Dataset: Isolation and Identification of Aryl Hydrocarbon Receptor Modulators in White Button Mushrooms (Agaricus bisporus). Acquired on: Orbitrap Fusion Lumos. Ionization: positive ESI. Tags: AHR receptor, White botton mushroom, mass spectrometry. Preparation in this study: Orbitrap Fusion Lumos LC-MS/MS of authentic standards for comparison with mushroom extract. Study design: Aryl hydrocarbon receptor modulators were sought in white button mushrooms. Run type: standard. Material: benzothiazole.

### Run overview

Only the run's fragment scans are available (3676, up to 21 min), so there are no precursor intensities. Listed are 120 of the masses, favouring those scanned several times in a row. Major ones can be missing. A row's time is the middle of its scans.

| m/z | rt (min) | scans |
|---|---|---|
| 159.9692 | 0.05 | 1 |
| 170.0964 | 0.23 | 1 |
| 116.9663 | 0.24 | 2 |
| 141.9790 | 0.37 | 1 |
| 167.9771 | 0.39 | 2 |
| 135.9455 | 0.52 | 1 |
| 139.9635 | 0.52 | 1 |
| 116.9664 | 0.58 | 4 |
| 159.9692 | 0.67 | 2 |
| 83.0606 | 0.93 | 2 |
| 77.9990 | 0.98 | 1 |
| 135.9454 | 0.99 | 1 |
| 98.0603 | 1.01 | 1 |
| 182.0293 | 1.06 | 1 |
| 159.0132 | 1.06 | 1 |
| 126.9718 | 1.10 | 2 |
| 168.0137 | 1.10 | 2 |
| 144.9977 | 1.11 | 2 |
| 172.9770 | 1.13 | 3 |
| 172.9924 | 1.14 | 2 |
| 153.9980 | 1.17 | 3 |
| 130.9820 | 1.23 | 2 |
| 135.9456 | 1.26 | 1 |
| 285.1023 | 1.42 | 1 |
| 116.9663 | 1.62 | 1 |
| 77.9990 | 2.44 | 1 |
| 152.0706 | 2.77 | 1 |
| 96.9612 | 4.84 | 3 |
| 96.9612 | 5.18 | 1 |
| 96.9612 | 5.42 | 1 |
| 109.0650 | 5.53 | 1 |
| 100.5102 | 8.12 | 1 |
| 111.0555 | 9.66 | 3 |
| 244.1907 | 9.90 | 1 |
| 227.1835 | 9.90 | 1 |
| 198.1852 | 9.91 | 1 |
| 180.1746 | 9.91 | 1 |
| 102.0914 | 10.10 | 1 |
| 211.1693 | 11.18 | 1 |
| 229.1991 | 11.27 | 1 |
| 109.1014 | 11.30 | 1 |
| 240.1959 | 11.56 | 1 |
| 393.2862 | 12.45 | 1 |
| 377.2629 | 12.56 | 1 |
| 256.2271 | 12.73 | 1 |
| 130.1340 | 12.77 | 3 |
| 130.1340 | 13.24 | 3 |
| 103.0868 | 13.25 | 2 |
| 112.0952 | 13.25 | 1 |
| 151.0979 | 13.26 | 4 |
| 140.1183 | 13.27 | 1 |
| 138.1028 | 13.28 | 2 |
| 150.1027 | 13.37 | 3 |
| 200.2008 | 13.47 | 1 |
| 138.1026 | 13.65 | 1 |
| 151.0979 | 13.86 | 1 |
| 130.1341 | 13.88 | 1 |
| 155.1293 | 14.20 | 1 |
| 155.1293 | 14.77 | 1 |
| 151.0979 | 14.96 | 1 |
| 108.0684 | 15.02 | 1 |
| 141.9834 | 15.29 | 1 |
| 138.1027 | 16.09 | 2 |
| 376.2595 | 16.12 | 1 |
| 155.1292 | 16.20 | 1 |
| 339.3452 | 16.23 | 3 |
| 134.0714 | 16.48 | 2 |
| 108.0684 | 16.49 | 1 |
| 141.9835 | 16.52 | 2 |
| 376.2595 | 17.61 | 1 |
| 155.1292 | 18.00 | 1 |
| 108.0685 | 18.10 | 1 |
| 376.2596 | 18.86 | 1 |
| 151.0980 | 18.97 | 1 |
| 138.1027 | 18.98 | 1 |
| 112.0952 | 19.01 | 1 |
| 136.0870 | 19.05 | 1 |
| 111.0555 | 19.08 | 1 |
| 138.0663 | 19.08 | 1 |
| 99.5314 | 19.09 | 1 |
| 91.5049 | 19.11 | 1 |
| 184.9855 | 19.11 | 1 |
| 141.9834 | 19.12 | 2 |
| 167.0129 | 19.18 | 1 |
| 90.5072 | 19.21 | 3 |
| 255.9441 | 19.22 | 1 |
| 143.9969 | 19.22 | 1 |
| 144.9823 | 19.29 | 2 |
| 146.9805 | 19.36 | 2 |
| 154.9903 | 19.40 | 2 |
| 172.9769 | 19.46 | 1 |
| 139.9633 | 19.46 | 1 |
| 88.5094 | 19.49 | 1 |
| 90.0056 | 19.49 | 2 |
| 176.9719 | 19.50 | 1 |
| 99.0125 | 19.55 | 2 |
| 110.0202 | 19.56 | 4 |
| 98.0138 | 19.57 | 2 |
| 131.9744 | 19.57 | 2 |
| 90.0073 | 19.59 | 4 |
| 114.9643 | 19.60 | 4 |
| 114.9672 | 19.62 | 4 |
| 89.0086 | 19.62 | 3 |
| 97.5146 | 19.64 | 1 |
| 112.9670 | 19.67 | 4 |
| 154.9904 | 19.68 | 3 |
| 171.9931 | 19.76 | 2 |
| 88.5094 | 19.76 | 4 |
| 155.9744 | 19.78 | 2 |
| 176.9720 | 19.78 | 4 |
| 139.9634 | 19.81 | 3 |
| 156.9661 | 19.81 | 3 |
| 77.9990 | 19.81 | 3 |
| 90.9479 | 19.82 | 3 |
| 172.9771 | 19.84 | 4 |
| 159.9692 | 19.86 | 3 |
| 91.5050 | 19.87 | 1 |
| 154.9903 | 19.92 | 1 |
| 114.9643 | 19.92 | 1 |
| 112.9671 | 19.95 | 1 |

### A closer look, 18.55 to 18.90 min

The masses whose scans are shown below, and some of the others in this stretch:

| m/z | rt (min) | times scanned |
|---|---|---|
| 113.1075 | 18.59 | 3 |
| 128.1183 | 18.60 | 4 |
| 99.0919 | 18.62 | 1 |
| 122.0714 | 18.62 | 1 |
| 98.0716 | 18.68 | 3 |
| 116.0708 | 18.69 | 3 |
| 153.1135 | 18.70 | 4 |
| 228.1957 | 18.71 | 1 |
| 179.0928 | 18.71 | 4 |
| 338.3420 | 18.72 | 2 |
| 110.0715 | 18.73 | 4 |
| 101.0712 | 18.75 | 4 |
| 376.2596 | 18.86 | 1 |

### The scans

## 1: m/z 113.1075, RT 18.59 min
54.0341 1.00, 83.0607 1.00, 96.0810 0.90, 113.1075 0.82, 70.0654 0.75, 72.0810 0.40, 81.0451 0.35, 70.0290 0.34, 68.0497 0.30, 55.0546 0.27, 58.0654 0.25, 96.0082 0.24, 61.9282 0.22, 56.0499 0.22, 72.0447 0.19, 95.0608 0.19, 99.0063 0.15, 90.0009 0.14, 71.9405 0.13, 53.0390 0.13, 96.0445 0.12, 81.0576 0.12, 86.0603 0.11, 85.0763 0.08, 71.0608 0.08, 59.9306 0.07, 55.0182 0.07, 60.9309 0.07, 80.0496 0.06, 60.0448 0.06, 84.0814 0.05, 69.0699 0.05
Composition C6H13N2+; not identified further. Estimated probability 0.97.

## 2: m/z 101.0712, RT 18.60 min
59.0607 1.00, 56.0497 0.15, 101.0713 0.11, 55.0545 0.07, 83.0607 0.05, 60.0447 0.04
C4H9N2O+; most likely C4H8N2O as [M+H]+. No structure assigned. Estimated probability 0.80. Likely class: Carboxylic acids and derivatives.
Ranked candidates for C4H8N2O [M+H]+: 0.20 N-(1-aminoethylidene)acetamide, CC(=O)N=C(C)N | 0.05 N-(methyliminomethyl)acetamide, CN=CNC(C)=O | 0.75 not listed

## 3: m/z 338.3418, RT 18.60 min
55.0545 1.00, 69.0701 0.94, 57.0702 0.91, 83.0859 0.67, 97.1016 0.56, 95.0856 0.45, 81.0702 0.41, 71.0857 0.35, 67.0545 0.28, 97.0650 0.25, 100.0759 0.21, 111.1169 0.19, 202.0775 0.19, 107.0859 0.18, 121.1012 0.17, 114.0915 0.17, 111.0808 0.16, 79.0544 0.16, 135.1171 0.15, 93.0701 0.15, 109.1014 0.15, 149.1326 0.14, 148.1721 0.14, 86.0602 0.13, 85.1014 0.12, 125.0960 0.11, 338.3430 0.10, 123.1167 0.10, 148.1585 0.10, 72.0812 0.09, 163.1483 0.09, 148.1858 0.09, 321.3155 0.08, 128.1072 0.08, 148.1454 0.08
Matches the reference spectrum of FA 22:1 amide: C22H43NO, ion [M+H]+. The chain is known only by its carbons and double bonds.

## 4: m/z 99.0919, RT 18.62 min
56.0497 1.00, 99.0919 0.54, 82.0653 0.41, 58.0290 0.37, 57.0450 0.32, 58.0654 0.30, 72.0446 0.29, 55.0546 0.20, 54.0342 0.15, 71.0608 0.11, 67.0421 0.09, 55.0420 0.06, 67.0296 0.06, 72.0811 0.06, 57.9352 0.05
Composition C5H11N2+; not identified further. Estimated probability 0.99.

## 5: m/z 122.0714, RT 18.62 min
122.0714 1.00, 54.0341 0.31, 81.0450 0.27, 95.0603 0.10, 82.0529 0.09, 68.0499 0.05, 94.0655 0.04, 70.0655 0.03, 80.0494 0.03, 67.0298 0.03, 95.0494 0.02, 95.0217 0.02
Composition C6H8N3+; not identified further. Estimated probability 1.00.

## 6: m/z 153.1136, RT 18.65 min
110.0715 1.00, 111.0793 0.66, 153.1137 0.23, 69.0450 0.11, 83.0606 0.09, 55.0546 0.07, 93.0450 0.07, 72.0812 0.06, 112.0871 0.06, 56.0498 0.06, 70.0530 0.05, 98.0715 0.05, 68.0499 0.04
Composition C7H13N4+; not identified further. Estimated probability 1.00.

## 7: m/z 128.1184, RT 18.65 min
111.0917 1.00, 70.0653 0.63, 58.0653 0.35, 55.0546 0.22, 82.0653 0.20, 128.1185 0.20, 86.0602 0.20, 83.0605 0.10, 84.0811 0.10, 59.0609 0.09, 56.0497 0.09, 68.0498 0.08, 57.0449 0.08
Composition C6H14N3+; not identified further. Estimated probability 1.00.
Ranked candidates for C6H13N3 [M+H]+: 0.05 3-(3-aminopropylamino)propanenitrile, N#CCCNCCCN | 0.05 (2-methyl-1,4,5,6-tetrahydropyrimidin-6-yl)methanamine, CC1=NCCC(CN)N1 | 0.90 not listed

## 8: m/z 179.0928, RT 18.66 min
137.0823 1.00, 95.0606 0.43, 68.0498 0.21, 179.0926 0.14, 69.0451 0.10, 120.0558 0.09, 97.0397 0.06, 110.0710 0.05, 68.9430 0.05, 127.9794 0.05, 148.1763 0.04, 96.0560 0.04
Composition C8H11N4O+; not identified further. Estimated probability 1.00.

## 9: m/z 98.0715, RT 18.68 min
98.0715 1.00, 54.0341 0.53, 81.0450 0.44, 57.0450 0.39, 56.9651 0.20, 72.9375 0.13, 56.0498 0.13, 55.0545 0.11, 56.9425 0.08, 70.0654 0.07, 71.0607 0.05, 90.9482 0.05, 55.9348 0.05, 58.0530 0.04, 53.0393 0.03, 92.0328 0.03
Composition C4H8N3+; not identified further. Estimated probability 1.00.

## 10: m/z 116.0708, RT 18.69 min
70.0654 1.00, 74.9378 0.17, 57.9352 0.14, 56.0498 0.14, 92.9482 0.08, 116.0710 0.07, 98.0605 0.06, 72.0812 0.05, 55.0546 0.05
C5H10NO2+; most likely C5H9NO2 as [M+H]+. No structure assigned. Estimated probability 0.88.
Ranked candidates for C5H9NO2 [M+H]+: 0.23 Proline, O=C(O)C1CCCN1 | 0.06 4-iminopentanoic acid, CC(=N)CCC(=O)O | 0.71 not listed

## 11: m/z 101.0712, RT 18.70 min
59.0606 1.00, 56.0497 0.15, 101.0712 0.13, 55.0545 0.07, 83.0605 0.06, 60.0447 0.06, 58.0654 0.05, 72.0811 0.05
C4H9N2O+; most likely C4H8N2O as [M+H]+. No structure assigned. Estimated probability 0.80.
Ranked candidates for C4H8N2O [M+H]+: 0.20 N-(1-aminoethylidene)acetamide, CC(=O)N=C(C)N | 0.05 N-(methyliminomethyl)acetamide, CN=CNC(C)=O | 0.75 not listed

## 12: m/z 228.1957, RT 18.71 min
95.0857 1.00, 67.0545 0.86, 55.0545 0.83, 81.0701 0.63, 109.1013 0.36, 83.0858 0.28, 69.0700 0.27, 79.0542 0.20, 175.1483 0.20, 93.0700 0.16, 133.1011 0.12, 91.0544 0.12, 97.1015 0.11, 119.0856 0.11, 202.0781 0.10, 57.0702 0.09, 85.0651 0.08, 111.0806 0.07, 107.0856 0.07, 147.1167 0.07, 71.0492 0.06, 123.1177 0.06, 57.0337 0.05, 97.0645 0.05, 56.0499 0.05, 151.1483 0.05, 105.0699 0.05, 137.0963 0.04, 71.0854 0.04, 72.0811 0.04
Composition C13H26NO2+; not identified further. Estimated probability 1.00.

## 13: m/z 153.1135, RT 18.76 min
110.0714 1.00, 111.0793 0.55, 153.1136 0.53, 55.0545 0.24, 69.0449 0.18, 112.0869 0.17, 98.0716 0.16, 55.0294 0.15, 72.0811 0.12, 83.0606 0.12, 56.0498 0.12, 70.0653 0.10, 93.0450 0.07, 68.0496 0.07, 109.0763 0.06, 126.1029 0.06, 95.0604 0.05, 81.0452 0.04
C7H13N4+; most likely C7H12N4 as [M+H]+. No structure assigned. Estimated probability 0.91. Likely class: Azoles.

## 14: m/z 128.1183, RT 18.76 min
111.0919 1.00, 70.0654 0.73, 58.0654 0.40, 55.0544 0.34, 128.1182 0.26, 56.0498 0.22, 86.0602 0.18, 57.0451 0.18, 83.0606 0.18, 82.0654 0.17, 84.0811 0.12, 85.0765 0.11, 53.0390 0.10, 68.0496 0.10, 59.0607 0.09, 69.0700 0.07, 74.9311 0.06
Composition C6H14N3+; not identified further. Estimated probability 1.00.
Ranked candidates for C6H13N3 [M+H]+: 0.05 3-(3-aminopropylamino)propanenitrile, N#CCCNCCCN | 0.05 (2-methyl-1,4,5,6-tetrahydropyrimidin-6-yl)methanamine, CC1=NCCC(CN)N1 | 0.90 not listed

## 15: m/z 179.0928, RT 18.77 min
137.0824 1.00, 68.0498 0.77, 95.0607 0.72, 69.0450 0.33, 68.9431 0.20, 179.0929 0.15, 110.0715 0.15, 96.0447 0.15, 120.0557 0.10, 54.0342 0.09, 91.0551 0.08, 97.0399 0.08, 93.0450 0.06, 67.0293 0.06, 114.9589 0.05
Composition C8H11N4O+; not identified further. Estimated probability 0.99.

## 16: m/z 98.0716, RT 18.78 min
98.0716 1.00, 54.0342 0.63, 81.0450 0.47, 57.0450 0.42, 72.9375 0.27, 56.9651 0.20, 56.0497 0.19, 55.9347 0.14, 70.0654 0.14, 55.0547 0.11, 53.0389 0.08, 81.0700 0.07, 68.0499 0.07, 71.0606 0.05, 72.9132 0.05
Composition C4H8N3+; not identified further. Estimated probability 1.00.

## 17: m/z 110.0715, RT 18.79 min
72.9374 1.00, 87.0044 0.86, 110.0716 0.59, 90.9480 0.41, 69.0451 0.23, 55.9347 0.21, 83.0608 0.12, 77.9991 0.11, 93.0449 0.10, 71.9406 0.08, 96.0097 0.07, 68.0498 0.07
Composition C5H8N3+; not identified further. Possibly formed in the source. Some main peaks are unassigned, so the spectrum may be mixed.

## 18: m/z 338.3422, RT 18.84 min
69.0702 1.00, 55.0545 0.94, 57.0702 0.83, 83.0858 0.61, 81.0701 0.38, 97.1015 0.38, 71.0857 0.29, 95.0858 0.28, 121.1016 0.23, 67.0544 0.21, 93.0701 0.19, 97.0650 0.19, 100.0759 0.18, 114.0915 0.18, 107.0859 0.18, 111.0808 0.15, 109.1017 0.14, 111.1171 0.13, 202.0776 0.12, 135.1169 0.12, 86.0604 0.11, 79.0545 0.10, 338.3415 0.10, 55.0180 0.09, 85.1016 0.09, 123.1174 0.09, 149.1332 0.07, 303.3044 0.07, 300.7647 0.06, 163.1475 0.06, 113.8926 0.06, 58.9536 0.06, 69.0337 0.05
Lipid FA 22:1 amide (C22H43NO, [M+H]+), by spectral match. Compound class: fatty acid amide.

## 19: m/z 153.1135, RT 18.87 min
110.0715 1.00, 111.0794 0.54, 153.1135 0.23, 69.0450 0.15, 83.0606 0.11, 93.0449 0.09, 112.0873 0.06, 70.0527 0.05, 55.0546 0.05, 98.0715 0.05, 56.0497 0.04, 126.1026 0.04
Composition C7H13N4+; not identified further. Estimated probability 1.00. Likely class: Azoles.

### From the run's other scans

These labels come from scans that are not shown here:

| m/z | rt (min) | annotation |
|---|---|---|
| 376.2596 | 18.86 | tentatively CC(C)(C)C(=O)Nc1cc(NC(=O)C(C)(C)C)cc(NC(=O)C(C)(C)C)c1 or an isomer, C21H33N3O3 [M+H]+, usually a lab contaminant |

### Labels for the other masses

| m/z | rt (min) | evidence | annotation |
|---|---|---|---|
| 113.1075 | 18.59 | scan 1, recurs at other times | C6H13N2+ (perhaps background, or a peak's tail) |
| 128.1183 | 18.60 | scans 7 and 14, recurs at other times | C6H14N3+ (perhaps background, or a peak's tail) |
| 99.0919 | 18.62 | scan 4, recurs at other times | C5H11N2+ (perhaps background, or a peak's tail) |
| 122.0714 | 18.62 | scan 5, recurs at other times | C6H8N3+ (perhaps background, or a peak's tail) |
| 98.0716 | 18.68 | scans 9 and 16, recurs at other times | C4H8N3+ (perhaps background, or a peak's tail) |
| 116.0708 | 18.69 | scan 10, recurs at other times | probably C5H9NO2 [M+H]+ (perhaps background, or a peak's tail) |
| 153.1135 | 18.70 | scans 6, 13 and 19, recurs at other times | probably C7H12N4 [M+H]+ (perhaps background, or a peak's tail) |
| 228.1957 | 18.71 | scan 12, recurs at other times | C13H26NO2+ (perhaps background, or a peak's tail) |
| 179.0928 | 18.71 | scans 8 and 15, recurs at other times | C8H11N4O+ (perhaps background, or a peak's tail) |
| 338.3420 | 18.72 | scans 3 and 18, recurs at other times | putatively FA 22:1 amide, C22H43NO [M+H]+, usually a lab contaminant (perhaps background, or a peak's tail) |
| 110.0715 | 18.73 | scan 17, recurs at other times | probably C5H8N3+ (the spectrum may be mixed) (perhaps background, or a peak's tail) |
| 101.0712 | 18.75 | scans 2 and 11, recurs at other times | probably C4H8N2O [M+H]+ (perhaps background, or a peak's tail) |